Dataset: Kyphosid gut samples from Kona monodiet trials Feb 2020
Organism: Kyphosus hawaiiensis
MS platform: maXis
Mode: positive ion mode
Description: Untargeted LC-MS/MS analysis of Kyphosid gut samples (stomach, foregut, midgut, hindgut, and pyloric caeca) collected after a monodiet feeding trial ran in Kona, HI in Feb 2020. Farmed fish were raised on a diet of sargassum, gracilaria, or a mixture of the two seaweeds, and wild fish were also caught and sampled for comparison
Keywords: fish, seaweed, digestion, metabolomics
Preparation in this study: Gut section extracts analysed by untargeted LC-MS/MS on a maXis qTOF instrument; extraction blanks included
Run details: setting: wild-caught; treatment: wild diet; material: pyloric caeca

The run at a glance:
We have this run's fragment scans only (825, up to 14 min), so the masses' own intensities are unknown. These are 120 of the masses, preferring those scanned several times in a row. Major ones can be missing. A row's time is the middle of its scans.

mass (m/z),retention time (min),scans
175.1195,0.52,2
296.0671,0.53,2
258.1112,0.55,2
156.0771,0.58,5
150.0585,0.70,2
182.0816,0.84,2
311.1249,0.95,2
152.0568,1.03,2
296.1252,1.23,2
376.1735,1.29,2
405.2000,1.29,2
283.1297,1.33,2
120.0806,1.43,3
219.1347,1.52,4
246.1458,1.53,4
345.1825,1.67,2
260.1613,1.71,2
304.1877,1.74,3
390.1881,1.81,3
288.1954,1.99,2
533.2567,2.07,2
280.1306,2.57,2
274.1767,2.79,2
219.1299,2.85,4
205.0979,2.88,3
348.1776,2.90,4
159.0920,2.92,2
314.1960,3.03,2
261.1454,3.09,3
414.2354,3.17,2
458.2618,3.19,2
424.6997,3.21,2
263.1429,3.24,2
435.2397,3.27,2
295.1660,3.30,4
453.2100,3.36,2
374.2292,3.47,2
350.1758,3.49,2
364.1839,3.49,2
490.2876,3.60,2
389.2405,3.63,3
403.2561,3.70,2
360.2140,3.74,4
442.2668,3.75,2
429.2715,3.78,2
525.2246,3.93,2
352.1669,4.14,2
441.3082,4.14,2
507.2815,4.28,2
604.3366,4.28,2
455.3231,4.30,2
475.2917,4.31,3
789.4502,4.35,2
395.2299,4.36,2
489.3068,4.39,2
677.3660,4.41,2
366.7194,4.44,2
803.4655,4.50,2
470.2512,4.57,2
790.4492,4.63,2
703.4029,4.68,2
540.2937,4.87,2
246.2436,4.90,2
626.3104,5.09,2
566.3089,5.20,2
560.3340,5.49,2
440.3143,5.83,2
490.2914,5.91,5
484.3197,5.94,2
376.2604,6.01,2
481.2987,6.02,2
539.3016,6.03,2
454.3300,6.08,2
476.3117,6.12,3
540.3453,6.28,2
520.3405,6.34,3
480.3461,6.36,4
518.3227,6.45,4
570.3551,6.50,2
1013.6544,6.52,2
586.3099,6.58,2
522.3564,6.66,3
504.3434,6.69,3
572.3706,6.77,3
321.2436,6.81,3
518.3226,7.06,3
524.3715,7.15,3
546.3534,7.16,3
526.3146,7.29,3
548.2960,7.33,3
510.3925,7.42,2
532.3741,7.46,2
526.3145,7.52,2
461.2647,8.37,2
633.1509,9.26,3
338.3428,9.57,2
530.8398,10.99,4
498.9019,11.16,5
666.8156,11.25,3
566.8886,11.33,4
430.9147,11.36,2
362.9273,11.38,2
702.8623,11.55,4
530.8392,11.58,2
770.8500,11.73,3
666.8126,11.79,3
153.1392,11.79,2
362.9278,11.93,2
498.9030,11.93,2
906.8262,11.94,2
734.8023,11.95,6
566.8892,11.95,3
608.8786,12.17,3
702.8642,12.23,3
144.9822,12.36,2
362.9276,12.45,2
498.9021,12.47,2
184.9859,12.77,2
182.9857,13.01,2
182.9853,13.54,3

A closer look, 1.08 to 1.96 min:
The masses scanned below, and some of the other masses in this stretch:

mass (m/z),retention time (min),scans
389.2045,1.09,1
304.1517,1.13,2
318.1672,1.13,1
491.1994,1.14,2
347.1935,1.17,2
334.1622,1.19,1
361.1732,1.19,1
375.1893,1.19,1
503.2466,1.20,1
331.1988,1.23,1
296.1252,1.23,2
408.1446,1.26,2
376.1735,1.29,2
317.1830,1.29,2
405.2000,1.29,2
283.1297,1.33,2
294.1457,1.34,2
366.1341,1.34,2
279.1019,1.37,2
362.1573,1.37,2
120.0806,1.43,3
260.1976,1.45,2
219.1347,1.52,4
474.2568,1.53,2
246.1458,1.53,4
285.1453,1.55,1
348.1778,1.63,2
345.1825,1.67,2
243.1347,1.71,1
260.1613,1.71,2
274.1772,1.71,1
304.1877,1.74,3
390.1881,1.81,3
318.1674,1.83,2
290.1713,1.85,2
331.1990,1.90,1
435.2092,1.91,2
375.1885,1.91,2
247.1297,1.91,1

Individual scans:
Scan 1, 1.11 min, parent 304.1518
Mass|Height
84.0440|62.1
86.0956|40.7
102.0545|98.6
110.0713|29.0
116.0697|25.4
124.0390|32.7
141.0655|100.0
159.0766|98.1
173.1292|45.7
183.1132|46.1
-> Likely formula C12H21N3O6 ([M+H]+, ion C12H22N3O6+). Estimated probability 0.95.
Peak formulas, by exact mass:
  m/z 84.0440 C4H6NO+
  m/z 86.0956 C5H12N+
  m/z 102.0545 C4H8NO2+
  m/z 110.0713 C5H8N3+
  m/z 116.0697 C5H10NO2+
  m/z 124.0390 C6H6NO2+
  m/z 141.0655 C6H9N2O2+
  m/z 159.0766 C6H11N2O3+
  m/z 183.1132 C9H15N2O2+
Possible structures for C12H21N3O6 [M+H]+ (probability):
  0.50 Gly-Glu-Val, CC(C)C(NC(=O)C(CCC(=O)O)NC(=O)CN)C(=O)O
  0.50 none of these

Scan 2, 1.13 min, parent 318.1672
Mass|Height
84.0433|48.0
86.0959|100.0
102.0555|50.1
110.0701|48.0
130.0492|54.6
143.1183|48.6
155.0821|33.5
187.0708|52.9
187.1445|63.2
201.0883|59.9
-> Likely formula C13H23N3O6 ([M+H]+, ion C13H24N3O6+). Estimated probability 0.97.
Peak formulas, by exact mass:
  m/z 84.0433 C4H6NO+
  m/z 86.0959 C5H12N+
  m/z 102.0555 C4H8NO2+
  m/z 110.0701 C5H8N3+
  m/z 130.0492 C5H8NO3+
  m/z 143.1183 C7H15N2O+
  m/z 155.0821 C7H11N2O2+
  m/z 187.0708 C7H11N2O4+
  m/z 187.1445 C9H19N2O2+
  m/z 201.0883 C11H11N3O+•

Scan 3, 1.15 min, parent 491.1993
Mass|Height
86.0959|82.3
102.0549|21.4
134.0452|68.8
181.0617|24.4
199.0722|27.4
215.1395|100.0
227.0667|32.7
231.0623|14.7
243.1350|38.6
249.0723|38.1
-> Likely formula C19H30N4O11 ([M+H]+, ion C19H31N4O11+). Estimated probability 0.98. Class: Polypeptides.
Peak formulas, by exact mass:
  m/z 86.0959 C5H12N+
  m/z 102.0549 C4H8NO2+
  m/z 134.0452 C4H8NO4+
  m/z 215.1395 C10H19N2O3+
  m/z 227.0667 C9H11N2O5+
  m/z 231.0623 C11H9N3O3+•
  m/z 243.1350 C14H17N3O+•
  m/z 249.0723 C8H13N2O7+
Possible structures for C19H30N4O11 [M+H]+ (probability):
  0.09 CC(C)CC(N)C(=O)NC(CCC(=O)O)C(=O)NC(CC(=O)O)C(=O)NC(CC(=O)O)C(=O)O (in silico)
  0.07 CCC(C)C(N)C(=O)NC(CCC(=O)O)C(=O)NC(CC(=O)O)C(=O)NC(CC(=O)O)C(=O)O (in silico)
  0.84 none of these

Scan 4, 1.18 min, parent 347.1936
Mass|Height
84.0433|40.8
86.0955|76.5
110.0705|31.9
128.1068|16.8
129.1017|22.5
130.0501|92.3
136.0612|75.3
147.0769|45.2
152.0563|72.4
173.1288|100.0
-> Fragments with one fitting formula: 130.0501 C5H8NO3+, 128.1068 C7H14NO+, 110.0705 C5H8N3+, 86.0955 C5H12N+, 84.0433 C4H6NO+.

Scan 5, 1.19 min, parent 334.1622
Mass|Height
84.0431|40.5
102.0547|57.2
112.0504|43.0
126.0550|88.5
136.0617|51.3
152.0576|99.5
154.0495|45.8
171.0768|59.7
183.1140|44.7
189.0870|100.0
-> Likely formula C13H23N3O7 ([M+H]+, ion C13H24N3O7+). A better scan would help confirm this. Estimated probability 0.83.
Peak formulas, by exact mass:
  m/z 102.0547 C4H8NO2+
  m/z 112.0504 C4H6N3O+
  m/z 126.0550 C6H8NO2+
  m/z 152.0576 C7H8N2O2+•
  m/z 154.0495 C7H8NO3+
  m/z 171.0768 C7H11N2O3+
  m/z 189.0870 C7H13N2O4+
Possible structures for C13H23N3O7 [M+H]+ (probability):
  0.45 Ser-Glu-Val, CC(C)C(NC(=O)C(CCC(=O)O)NC(=O)C(N)CO)C(=O)O
  0.03 Glu-Ser-Val, CC(C)C(NC(=O)C(CO)NC(=O)C(N)CCC(=O)O)C(=O)O
  0.52 none of these

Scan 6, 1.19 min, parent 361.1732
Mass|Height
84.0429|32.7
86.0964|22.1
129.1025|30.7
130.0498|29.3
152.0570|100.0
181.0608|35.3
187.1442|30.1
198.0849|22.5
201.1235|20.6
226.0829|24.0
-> Likely formula C14H24N4O7 ([M+H]+, ion C14H25N4O7+). A better scan would help confirm this. Estimated probability 0.78.
Peak formulas, by exact mass:
  m/z 86.0964 C5H12N+
  m/z 129.1025 C6H13N2O+
  m/z 130.0498 C5H8NO3+
  m/z 152.0570 C7H8N2O2+•
  m/z 181.0608 C8H9N2O3+
  m/z 187.1442 C9H19N2O2+
  m/z 201.1235 C9H17N2O3+

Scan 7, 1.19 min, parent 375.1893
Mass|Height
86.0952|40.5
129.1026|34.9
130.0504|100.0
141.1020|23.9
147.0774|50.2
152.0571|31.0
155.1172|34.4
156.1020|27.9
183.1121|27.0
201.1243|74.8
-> Likely formula C15H26N4O7 ([M+H]+, ion C15H27N4O7+). Estimated probability 0.86.
Peak formulas, by exact mass:
  m/z 129.1026 C6H13N2O+
  m/z 130.0504 C5H8NO3+
  m/z 141.1020 C7H13N2O+
  m/z 152.0571 C7H8N2O2+•
  m/z 155.1172 C8H15N2O+
  m/z 156.1020 C8H14NO2+
  m/z 183.1121 C9H15N2O2+

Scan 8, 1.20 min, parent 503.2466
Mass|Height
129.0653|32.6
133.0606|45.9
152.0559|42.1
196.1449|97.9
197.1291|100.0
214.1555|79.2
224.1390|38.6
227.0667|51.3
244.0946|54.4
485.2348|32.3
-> Likely formula C20H34N6O9 ([M+H]+, ion C20H35N6O9+). Estimated probability 0.95. Class: Polypeptides.
Peak formulas, by exact mass:
  m/z 129.0653 C5H9N2O2+
  m/z 133.0606 C4H9N2O3+
  m/z 196.1449 C10H18N3O+
  m/z 197.1291 C10H17N2O2+
  m/z 214.1555 C10H20N3O2+
  m/z 224.1390 C11H18N3O2+
  m/z 485.2348 C20H33N6O8+ (H2O lost)
Possible structures for C20H34N6O9 [M+H]+ (probability):
  0.12 CC(C)CC(NC(=O)C(N)CCC(N)=O)C(=O)NC(CCC(=O)O)C(=O)NC(CC(N)=O)C(=O)O (in silico)
  0.04 CCC(C)C(NC(=O)C(N)CCC(N)=O)C(=O)NC(CCC(=O)O)C(=O)NC(CC(N)=O)C(=O)O (in silico)
  0.84 none of these

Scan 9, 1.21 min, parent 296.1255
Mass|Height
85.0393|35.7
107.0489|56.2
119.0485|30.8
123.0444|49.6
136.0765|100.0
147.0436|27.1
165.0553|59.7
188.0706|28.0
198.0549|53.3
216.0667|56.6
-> Ion formula C13H18N3O5+; adduct and structure open. Estimated probability 0.98. Class: Carboxylic acids and derivatives.
Peak formulas, by exact mass:
  m/z 85.0393 C3H5N2O+
  m/z 107.0489 C7H7O+
  m/z 119.0485 C8H7O+
  m/z 123.0444 C7H7O2+
  m/z 147.0436 C9H7O2+
  m/z 188.0706 C11H10NO2+
  m/z 198.0549 C12H8NO2+

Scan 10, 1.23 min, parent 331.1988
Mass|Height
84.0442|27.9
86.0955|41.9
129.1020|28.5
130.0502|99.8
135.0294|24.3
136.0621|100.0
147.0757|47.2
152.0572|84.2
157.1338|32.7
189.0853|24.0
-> Fragments with one fitting formula: 157.1338 C8H17N2O+, 147.0757 C5H11N2O3+, 130.0502 C5H8NO3+, 86.0955 C5H12N+, 84.0442 C4H6NO+.

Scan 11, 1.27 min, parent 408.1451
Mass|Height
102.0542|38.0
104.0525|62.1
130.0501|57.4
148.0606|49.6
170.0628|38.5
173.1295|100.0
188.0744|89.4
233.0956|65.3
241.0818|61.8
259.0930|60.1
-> Likely formula C15H25N3O8S ([M+H]+, ion C15H26N3O8S+). Estimated probability 0.97.
Peak formulas, by exact mass:
  m/z 102.0542 C4H8NO2+
  m/z 104.0525 C4H10NS+
  m/z 130.0501 C5H8NO3+
  m/z 148.0606 C5H10NO4+
  m/z 170.0628 C8H12NOS+
  m/z 188.0744 C8H14NO2S+
  m/z 233.0956 C9H17N2O3S+
  m/z 241.0818 C10H13N2O5+
  m/z 259.0930 C10H15N2O6+
Possible structures for C15H25N3O8S [M+H]+ (probability):
  0.45 Met-Glu-Glu, CSCCC(N)C(=O)NC(CCC(=O)O)C(=O)NC(CCC(=O)O)C(=O)O
  0.55 none of these

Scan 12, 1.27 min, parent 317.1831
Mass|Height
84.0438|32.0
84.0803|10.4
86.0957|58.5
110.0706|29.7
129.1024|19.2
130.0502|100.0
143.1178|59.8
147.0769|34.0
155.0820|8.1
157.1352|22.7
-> Likely formula C13H24N4O5 ([M+H]+, ion C13H25N4O5+). Estimated probability 0.94.
Peak formulas, by exact mass:
  m/z 84.0438 C4H6NO+
  m/z 84.0803 C5H10N+
  m/z 86.0957 C5H12N+
  m/z 110.0706 C5H8N3+
  m/z 129.1024 C6H13N2O+
  m/z 130.0502 C5H8NO3+
  m/z 143.1178 C7H15N2O+
  m/z 147.0769 C5H11N2O3+
  m/z 155.0820 C7H11N2O2+
Possible structures for C13H24N4O5 [M+H]+ (probability):
  0.16 Gly-Leu-Gln, CC(C)CC(NC(=O)CN)C(=O)NC(CCC(N)=O)C(=O)O
  0.12 Gly-Ile-Gln, CCC(C)C(NC(=O)CN)C(=O)NC(CCC(N)=O)C(=O)O
  0.72 none of these

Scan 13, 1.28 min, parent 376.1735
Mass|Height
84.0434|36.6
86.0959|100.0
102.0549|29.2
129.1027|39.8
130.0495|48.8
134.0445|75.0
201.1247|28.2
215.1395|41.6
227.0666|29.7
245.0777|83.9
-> Fragments with one fitting formula: 130.0495 C5H8NO3+, 129.1027 C6H13N2O+, 102.0549 C4H8NO2+, 86.0959 C5H12N+, 84.0434 C4H6NO+.

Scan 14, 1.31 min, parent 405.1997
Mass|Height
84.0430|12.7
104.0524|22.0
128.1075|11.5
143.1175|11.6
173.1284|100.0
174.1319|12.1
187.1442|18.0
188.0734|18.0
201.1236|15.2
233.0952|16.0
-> Likely formula C16H28N4O8 ([M+H]+, ion C16H29N4O8+). Estimated probability 0.80.
Peak formulas, by exact mass:
  m/z 128.1075 C7H14NO+
  m/z 143.1175 C7H15N2O+
  m/z 173.1284 C8H17N2O2+
  m/z 187.1442 C9H19N2O2+
  m/z 201.1236 C9H17N2O3+

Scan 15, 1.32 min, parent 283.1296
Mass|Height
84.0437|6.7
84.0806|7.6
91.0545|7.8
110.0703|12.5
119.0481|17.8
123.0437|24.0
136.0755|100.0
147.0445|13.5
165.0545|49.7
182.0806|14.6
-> [M+H]+ of C13H18N2O5; a weak lead is Thr-Tyr, CC(O)C(N)C(=O)NC(Cc1ccc(O)cc1)C(=O)O or something close to it. Estimated probability 0.59. Class: Carboxylic acids and derivatives.
Peak formulas, by exact mass:
  m/z 84.0437 C4H6NO+
  m/z 84.0806 C5H10N+
  m/z 91.0545 C7H7+
  m/z 119.0481 C8H7O+
  m/z 123.0437 C7H7O2+
  m/z 136.0755 C8H10NO+
  m/z 147.0445 C9H7O2+
  m/z 165.0545 C9H9O3+
  m/z 182.0806 C9H12NO3+

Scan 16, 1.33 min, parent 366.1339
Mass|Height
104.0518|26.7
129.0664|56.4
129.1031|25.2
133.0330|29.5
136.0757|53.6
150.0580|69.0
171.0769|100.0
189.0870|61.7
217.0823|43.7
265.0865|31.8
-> Likely Thr-Asp-Met, CSCCC(NC(=O)C(CC(=O)O)NC(=O)C(N)C(C)O)C(=O)O or a close isomer (C13H23N3O7S, [M+H]+). Estimated probability 0.71.
Peak formulas, by exact mass:
  m/z 104.0518 C4H10NS+
  m/z 129.0664 C5H9N2O2+
  m/z 136.0757 C8H10NO+
  m/z 150.0580 C5H12NO2S+
  m/z 171.0769 C7H11N2O3+
  m/z 189.0870 C7H13N2O4+
  m/z 217.0823 C8H13N2O5+
  m/z 265.0865 C12H15N3O2S+•

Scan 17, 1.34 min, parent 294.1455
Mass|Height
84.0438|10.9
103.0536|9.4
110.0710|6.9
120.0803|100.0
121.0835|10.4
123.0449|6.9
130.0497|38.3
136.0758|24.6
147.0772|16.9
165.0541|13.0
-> Formula C14H19N3O4, ion [M+H]+. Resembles Phe-Gln (NC(=O)CCC(NC(=O)C(N)Cc1ccccc1)C(=O)O) but not peak for peak; possibly an isomer. Belongs to Organic acids and derivatives > Carboxylic acids and derivatives.
Peak formulas, by exact mass:
  m/z 84.0438 C4H6NO+
  m/z 120.0803 C8H10N+
  m/z 130.0497 C5H8NO3+
  m/z 136.0758 C8H10NO+

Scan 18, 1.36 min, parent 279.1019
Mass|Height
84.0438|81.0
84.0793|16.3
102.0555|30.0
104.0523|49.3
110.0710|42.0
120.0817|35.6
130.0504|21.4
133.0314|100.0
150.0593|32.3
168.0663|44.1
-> Likely gamma-Glutamylmethionine, CSCCC(NC(=O)CCC(N)C(=O)O)C(=O)O (C10H18N2O5S, [M+H]+). Estimated probability 0.76. Class: Carboxylic acids and derivatives.
Peak formulas, by exact mass:
  m/z 84.0438 C4H6NO+
  m/z 102.0555 C4H8NO2+ (*CCC(N)C(=O)O)
  m/z 104.0523 C4H10NS+
  m/z 130.0504 C5H8NO3+ (*C(=O)CCC(N)C(=O)O)
  m/z 133.0314 C5H9O2S+ (*C(CCSC)C(=O)O)
Possible structures for C10H18N2O5S [M+H]+ (probability):
  0.76 gamma-Glutamylmethionine, CSCCC(NC(=O)CCC(N)C(=O)O)C(=O)O
  0.24 none of these

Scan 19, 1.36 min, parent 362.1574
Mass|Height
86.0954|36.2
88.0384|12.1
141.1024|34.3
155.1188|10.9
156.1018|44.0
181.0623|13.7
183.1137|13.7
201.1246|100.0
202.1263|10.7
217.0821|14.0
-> Likely formula C14H23N3O8 ([M+H]+, ion C14H24N3O8+). Estimated probability 0.89. Class: Polypeptides.
Peak formulas, by exact mass:
  m/z 86.0954 C5H12N+
  m/z 88.0384 C3H6NO2+
  m/z 141.1024 C7H13N2O+
  m/z 156.1018 C8H14NO2+
  m/z 181.0623 C11H7N3+•
  m/z 201.1246 C12H15N3+•
  m/z 217.0821 C8H13N2O5+

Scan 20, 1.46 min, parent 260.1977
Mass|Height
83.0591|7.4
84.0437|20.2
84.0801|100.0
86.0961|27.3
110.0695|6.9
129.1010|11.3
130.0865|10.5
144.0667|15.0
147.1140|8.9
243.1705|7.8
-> [M+H]+ of C12H25N3O3; a weak lead is H-Lys-Leu-OH, CC(C)CC(NC(=O)C(N)CCCCN)C(=O)O or something close to it. Estimated probability 0.54. Class: Carboxylic acids and derivatives.
Peak formulas, by exact mass:
  m/z 84.0437 C4H6NO+
  m/z 84.0801 C5H10N+
  m/z 86.0961 C5H12N+
  m/z 130.0865 C6H12NO2+
  m/z 243.1705 C12H23N2O3+ (NH3 lost)

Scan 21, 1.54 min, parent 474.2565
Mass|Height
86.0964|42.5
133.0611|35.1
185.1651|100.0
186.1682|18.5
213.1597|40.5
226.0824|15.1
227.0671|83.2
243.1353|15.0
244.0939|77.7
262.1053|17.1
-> Likely formula C20H35N5O8 ([M+H]+, ion C20H36N5O8+). Estimated probability 0.98.
Peak formulas, by exact mass:
  m/z 86.0964 C5H12N+
  m/z 133.0611 C4H9N2O3+
  m/z 185.1651 C10H21N2O+
  m/z 213.1597 C11H21N2O2+
  m/z 226.0824 C9H12N3O4+
  m/z 227.0671 C9H11N2O5+
  m/z 243.1353 C14H17N3O+•

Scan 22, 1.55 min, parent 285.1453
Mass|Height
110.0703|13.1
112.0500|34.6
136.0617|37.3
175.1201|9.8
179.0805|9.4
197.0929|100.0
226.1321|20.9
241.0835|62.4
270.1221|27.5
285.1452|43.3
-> Ion formula C13H21N2O5+; adduct and structure open. A better scan would help confirm this.

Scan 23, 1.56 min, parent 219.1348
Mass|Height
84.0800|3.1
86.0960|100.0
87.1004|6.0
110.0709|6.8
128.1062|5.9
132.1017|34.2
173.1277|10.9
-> Likely formula C9H18N2O4 ([M+H]+, ion C9H19N2O4+). Estimated probability 0.99. Class: Carboxylic acids and derivatives.
Peak formulas, by exact mass:
  m/z 86.0960 C5H12N+
  m/z 128.1062 C7H14NO+ (C2H5NO3 lost)
  m/z 132.1017 C6H14NO2+ (C3H5NO2 lost)
  m/z 173.1277 C8H17N2O2+ (CH2O2 lost)

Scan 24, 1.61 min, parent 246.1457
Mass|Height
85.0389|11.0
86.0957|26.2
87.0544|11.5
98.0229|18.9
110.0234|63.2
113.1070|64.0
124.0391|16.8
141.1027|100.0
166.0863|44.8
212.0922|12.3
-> [M+H]+ of C10H19N3O4; a weak lead is Asn-Leu, CC(C)CC(NC(=O)C(N)CC(N)=O)C(=O)O or something close to it. Estimated probability 0.65. Class: Carboxylic acids and derivatives.
Peak formulas, by exact mass:
  m/z 85.0389 C3H5N2O+
  m/z 86.0957 C5H12N+
  m/z 87.0544 C3H7N2O+
  m/z 98.0229 C4H4NO2+
  m/z 110.0234 C5H4NO2+
  m/z 113.1070 C6H13N2+
  m/z 124.0391 C6H6NO2+
  m/z 141.1027 C7H13N2O+
  m/z 166.0863 C9H12NO2+

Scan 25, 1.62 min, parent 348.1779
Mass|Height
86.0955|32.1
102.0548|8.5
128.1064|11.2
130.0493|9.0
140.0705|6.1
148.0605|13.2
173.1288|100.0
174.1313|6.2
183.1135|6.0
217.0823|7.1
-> Likely formula C14H25N3O7 ([M+H]+, ion C14H26N3O7+). Estimated probability 0.95. Class: Polypeptides.
Peak formulas, by exact mass:
  m/z 86.0955 C5H12N+
  m/z 102.0548 C4H8NO2+
  m/z 128.1064 C7H14NO+
  m/z 130.0493 C5H8NO3+
  m/z 140.0705 C7H10NO2+
  m/z 148.0605 C5H10NO4+
  m/z 173.1288 C8H17N2O2+
  m/z 217.0823 C8H13N2O5+
Possible structures for C14H25N3O7 [M+H]+ (probability):
  0.17 Leu-Ser-Glu, CC(C)CC(N)C(=O)NC(CO)C(=O)NC(CCC(=O)O)C(=O)O
  0.83 none of these

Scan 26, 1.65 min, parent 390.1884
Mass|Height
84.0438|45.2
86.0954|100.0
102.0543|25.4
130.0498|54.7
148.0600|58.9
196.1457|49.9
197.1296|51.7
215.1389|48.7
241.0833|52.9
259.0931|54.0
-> [M+H]+ of C16H27N3O8; a weak lead is Leu-Glu-Glu, CC(C)CC(N)C(=O)NC(CCC(=O)O)C(=O)NC(CCC(=O)O)C(=O)O or something close to it. Estimated probability 0.52. Class: Polypeptides.
Peak formulas, by exact mass:
  m/z 84.0438 C4H6NO+
  m/z 86.0954 C5H12N+
  m/z 102.0543 C4H8NO2+
  m/z 130.0498 C5H8NO3+
  m/z 148.0600 C5H10NO4+
  m/z 215.1389 C10H19N2O3+
  m/z 241.0833 C13H11N3O2+•
  m/z 259.0931 C10H15N2O6+
Possible structures for C16H27N3O8 [M+H]+ (probability):
  0.40 Leu-Glu-Glu, CC(C)CC(N)C(=O)NC(CCC(=O)O)C(=O)NC(CCC(=O)O)C(=O)O
  0.06 Ile-Glu-Glu, CCC(C)C(N)C(=O)NC(CCC(=O)O)C(=O)NC(CCC(=O)O)C(=O)O
  0.54 none of these

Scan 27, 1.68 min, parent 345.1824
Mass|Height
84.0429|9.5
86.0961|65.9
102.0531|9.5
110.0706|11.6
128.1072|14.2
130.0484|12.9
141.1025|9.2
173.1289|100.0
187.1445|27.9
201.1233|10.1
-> Fragments with one fitting formula: 141.1025 C7H13N2O+, 128.1072 C7H14NO+, 110.0706 C5H8N3+, 86.0961 C5H12N+.

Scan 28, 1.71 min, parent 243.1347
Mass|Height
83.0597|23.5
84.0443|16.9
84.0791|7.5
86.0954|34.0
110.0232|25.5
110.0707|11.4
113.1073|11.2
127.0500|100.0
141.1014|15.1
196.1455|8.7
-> Ion formula probably C11H19N2O4+. Estimated probability 0.66.
Peak formulas, by exact mass:
  m/z 83.0597 C4H7N2+
  m/z 84.0443 C4H6NO+
  m/z 86.0954 C5H12N+
  m/z 110.0232 C5H4NO2+
  m/z 113.1073 C6H13N2+
  m/z 127.0500 C5H7N2O2+
  m/z 141.1014 C7H13N2O+

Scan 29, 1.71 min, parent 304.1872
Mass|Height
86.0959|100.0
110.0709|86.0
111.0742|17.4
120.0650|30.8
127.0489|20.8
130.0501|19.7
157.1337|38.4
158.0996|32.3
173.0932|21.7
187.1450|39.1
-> Likely formula C13H25N3O5 ([M+H]+, ion C13H26N3O5+). Estimated probability 0.94. Class: Polypeptides.
Peak formulas, by exact mass:
  m/z 86.0959 C5H12N+
  m/z 110.0709 C5H8N3+
  m/z 120.0650 C4H10NO3+
  m/z 130.0501 C5H8NO3+
  m/z 157.1337 C8H17N2O+
Possible structures for C13H25N3O5 [M+H]+ (probability):
  0.07 Ala-Ile-Thr, CCC(C)C(NC(=O)C(C)N)C(=O)NC(C(=O)O)C(C)O
  0.05 Ala-Leu-Thr, CC(C)CC(NC(=O)C(C)N)C(=O)NC(C(=O)O)C(C)O
  0.88 none of these

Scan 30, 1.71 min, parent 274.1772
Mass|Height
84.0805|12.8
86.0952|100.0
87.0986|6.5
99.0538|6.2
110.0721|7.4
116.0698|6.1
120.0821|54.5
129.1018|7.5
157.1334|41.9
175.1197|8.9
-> Likely formula C12H23N3O4 ([M+H]+, ion C12H24N3O4+). Estimated probability 0.94.
Peak formulas, by exact mass:
  m/z 84.0805 C5H10N+
  m/z 86.0952 C5H12N+
  m/z 116.0698 C5H10NO2+
  m/z 129.1018 C6H13N2O+
  m/z 157.1334 C8H17N2O+
Possible structures for C12H23N3O4 [M+H]+ (probability):
  0.17 Ala-Leu-Ala, CC(C)CC(NC(=O)C(C)N)C(=O)NC(C)C(=O)O
  0.10 Ala-Ile-Ala, CCC(C)C(NC(=O)C(C)N)C(=O)NC(C)C(=O)O
  0.07 Ala-Ala-Ile, CCC(C)C(NC(=O)C(C)NC(=O)C(C)N)C(=O)O
  0.04 Leu-Ala-Ala, CC(C)CC(N)C(=O)NC(C)C(=O)NC(C)C(=O)O
  0.62 none of these

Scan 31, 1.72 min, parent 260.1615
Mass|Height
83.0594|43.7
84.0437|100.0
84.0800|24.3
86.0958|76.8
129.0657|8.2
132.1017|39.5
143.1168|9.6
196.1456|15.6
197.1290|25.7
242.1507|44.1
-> Likely formula C11H21N3O4 ([M+H]+, ion C11H22N3O4+). Estimated probability 0.96. Class: Carboxylic acids and derivatives.
Peak formulas, by exact mass:
  m/z 83.0594 C4H7N2+
  m/z 84.0437 C4H6NO+
  m/z 84.0800 C5H10N+
  m/z 86.0958 C5H12N+
  m/z 129.0657 C5H9N2O2+
  m/z 132.1017 C6H14NO2+
  m/z 143.1168 C7H15N2O+
  m/z 197.1290 C10H17N2O2+ (CH5NO2 lost)
  m/z 242.1507 C11H20N3O3+ (H2O lost)
Possible structures for C11H21N3O4 [M+H]+ (probability):
  0.10 Gln-Ile, CCC(C)C(NC(=O)C(N)CCC(N)=O)C(=O)O
  0.06 Gln-Leu, CC(C)CC(NC(=O)C(N)CCC(N)=O)C(=O)O
  0.84 none of these

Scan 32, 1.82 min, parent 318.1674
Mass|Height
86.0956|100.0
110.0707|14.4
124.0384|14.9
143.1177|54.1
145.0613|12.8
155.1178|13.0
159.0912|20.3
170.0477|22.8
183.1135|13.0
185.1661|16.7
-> Likely formula C13H23N3O6 ([M+H]+, ion C13H24N3O6+). Estimated probability 0.93.
Peak formulas, by exact mass:
  m/z 86.0956 C5H12N+
  m/z 110.0707 C5H8N3+
  m/z 124.0384 C6H6NO2+
  m/z 143.1177 C7H15N2O+
  m/z 145.0613 C5H9N2O3+
  m/z 155.1178 C8H15N2O+
  m/z 159.0912 C10H11N2+
  m/z 170.0477 C10H6N2O+•
Possible structures for C13H23N3O6 [M+H]+ (probability):
  0.07 Gly-Leu-Glu, CC(C)CC(NC(=O)CN)C(=O)NC(CCC(=O)O)C(=O)O
  0.07 Leu-Gly-Glu, CC(C)CC(N)C(=O)NCC(=O)NC(CCC(=O)O)C(=O)O
  0.05 Leu-Asp-Ala, CC(C)CC(N)C(=O)NC(CC(=O)O)C(=O)NC(C)C(=O)O
  0.03 Gly-Ile-Glu, CCC(C)C(NC(=O)CN)C(=O)NC(CCC(=O)O)C(=O)O
  0.78 none of these

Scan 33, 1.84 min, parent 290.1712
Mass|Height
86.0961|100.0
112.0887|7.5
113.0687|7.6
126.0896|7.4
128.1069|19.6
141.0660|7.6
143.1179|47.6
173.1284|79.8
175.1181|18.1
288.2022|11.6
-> Likely formula C12H23N3O5 ([M+H]+, ion C12H24N3O5+). Estimated probability 0.95.
Peak formulas, by exact mass:
  m/z 86.0961 C5H12N+
  m/z 128.1069 C7H14NO+
  m/z 141.0660 C6H9N2O2+
  m/z 143.1179 C7H15N2O+
  m/z 173.1284 C8H17N2O2+

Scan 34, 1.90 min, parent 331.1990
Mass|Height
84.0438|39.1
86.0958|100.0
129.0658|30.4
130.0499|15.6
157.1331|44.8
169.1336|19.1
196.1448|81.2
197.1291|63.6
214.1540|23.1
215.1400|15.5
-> Likely formula C14H26N4O5 ([M+H]+, ion C14H27N4O5+). Estimated probability 0.90.
Peak formulas, by exact mass:
  m/z 84.0438 C4H6NO+
  m/z 86.0958 C5H12N+
  m/z 129.0658 C5H9N2O2+
  m/z 130.0499 C5H8NO3+
  m/z 157.1331 C8H17N2O+
  m/z 169.1336 C9H17N2O+
  m/z 196.1448 C10H18N3O+
  m/z 197.1291 C10H17N2O2+
  m/z 214.1540 C10H20N3O2+
  m/z 215.1400 C13H17N3+•
Possible structures for C14H26N4O5 [M+H]+ (probability):
  0.14 Gln-Leu-Ala, CC(C)CC(NC(=O)C(N)CCC(N)=O)C(=O)NC(C)C(=O)O
  0.04 Gln-Ile-Ala, CCC(C)C(NC(=O)C(N)CCC(N)=O)C(=O)NC(C)C(=O)O
  0.82 none of these

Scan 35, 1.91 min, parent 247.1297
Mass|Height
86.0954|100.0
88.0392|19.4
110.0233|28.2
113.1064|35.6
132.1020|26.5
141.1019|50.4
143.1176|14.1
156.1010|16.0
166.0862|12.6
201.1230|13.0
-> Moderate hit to aspartylleucine, O=C(NC(CC(C)C)C(=O)O)C(N)CC(=O)O; C10H18N2O5 as [M+H]+. The formula is firmer than the structure. Compound class: Carboxylic acids and derivatives.
Peak formulas, by exact mass:
  m/z 86.0954 C5H12N+
  m/z 88.0392 C3H6NO2+
  m/z 110.0233 C5H4NO2+
  m/z 113.1064 C6H13N2+
  m/z 132.1020 C6H14NO2+
  m/z 141.1019 C7H13N2O+
  m/z 143.1176 C7H15N2O+
  m/z 156.1010 C8H14NO2+ (C2H5NO3 lost)
  m/z 166.0862 C9H12NO2+
  m/z 201.1230 C9H17N2O3+ (CH2O2 lost)

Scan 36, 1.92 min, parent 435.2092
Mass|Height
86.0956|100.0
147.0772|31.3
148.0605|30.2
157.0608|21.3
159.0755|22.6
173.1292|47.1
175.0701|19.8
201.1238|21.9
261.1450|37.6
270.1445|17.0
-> Likely formula C17H30N4O9 ([M+H]+, ion C17H31N4O9+). Estimated probability 0.94. Class: Polypeptides.
Peak formulas, by exact mass:
  m/z 86.0956 C5H12N+
  m/z 148.0605 C5H10NO4+
  m/z 157.0608 C6H9N2O3+
  m/z 159.0755 C6H11N2O3+
  m/z 175.0701 C6H11N2O4+
  m/z 201.1238 C9H17N2O3+
  m/z 261.1450 C11H21N2O5+
  m/z 270.1445 C12H20N3O4+

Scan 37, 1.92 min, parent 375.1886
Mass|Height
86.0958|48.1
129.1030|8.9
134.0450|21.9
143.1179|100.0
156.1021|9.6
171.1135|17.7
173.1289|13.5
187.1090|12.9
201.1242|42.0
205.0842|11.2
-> Likely formula C15H26N4O7 ([M+H]+, ion C15H27N4O7+). Estimated probability 0.97. Class: Polypeptides.
Peak formulas, by exact mass:
  m/z 86.0958 C5H12N+
  m/z 134.0450 C4H8NO4+
  m/z 143.1179 C7H15N2O+
  m/z 156.1021 C8H14NO2+
  m/z 173.1289 C8H17N2O2+
  m/z 187.1090 C11H13N3+•
  m/z 205.0842 C10H11N3O2+•

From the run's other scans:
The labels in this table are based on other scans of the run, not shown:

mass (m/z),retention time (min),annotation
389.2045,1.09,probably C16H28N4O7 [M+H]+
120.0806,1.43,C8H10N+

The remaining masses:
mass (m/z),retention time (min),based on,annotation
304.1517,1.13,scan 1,probably C12H21N3O6 [M+H]+
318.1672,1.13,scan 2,probably C13H23N3O6 [M+H]+
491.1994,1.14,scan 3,probably C19H30N4O11 [M+H]+
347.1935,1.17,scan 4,no label
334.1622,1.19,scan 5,probably C13H23N3O7 [M+H]+
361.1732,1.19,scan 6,probably C14H24N4O7 [M+H]+
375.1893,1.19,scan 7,probably C15H26N4O7 [M+H]+
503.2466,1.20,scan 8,probably C20H34N6O9 [M+H]+
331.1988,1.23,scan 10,no label
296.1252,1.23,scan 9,C13H18N3O5+
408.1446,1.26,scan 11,probably C15H25N3O8S [M+H]+
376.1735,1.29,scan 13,no label
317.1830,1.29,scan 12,probably C13H24N4O5 [M+H]+
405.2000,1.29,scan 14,probably C16H28N4O8 [M+H]+
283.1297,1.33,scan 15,"tentatively Thr-Tyr or an isomer, C13H18N2O5 [M+H]+"
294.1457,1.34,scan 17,"tentatively Phe-Gln or an isomer, C14H19N3O4 [M+H]+"
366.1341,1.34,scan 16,"likely Thr-Asp-Met or an isomer, C13H23N3O7S [M+H]+"
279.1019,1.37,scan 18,"likely gamma-Glutamylmethionine, C10H18N2O5S [M+H]+"
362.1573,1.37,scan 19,probably C14H23N3O8 [M+H]+
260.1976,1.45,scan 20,"tentatively H-Lys-Leu-OH or an isomer, C12H25N3O3 [M+H]+"
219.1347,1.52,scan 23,probably C9H18N2O4 [M+H]+
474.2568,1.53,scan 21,probably C20H35N5O8 [M+H]+
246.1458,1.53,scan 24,"tentatively Asn-Leu or an isomer, C10H19N3O4 [M+H]+"
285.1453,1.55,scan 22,probably C13H21N2O5+
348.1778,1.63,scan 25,probably C14H25N3O7 [M+H]+
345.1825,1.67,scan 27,no label
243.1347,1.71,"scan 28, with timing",probably [M+H-NH3]+ of the molecule that gives 260.1613 (C11H21N3O4)
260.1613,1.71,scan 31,probably C11H21N3O4 [M+H]+
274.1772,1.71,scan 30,probably C12H23N3O4 [M+H]+
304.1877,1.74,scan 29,probably C13H25N3O5 [M+H]+
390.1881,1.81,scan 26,"tentatively Leu-Glu-Glu or an isomer, C16H27N3O8 [M+H]+"
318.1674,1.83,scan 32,probably C13H23N3O6 [M+H]+
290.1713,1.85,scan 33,probably C12H23N3O5 [M+H]+
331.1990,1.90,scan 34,probably C14H26N4O5 [M+H]+
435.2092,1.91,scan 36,probably C17H30N4O9 [M+H]+
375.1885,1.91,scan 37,probably C15H26N4O7 [M+H]+
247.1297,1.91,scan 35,"tentatively aspartylleucine or an isomer, C10H18N2O5 [M+H]+"

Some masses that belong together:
- At 1.71 min, 2 masses probably come from one molecule, C11H21N3O4: 260.1613 [M+H]+ and 243.1347 [M+H-NH3]+.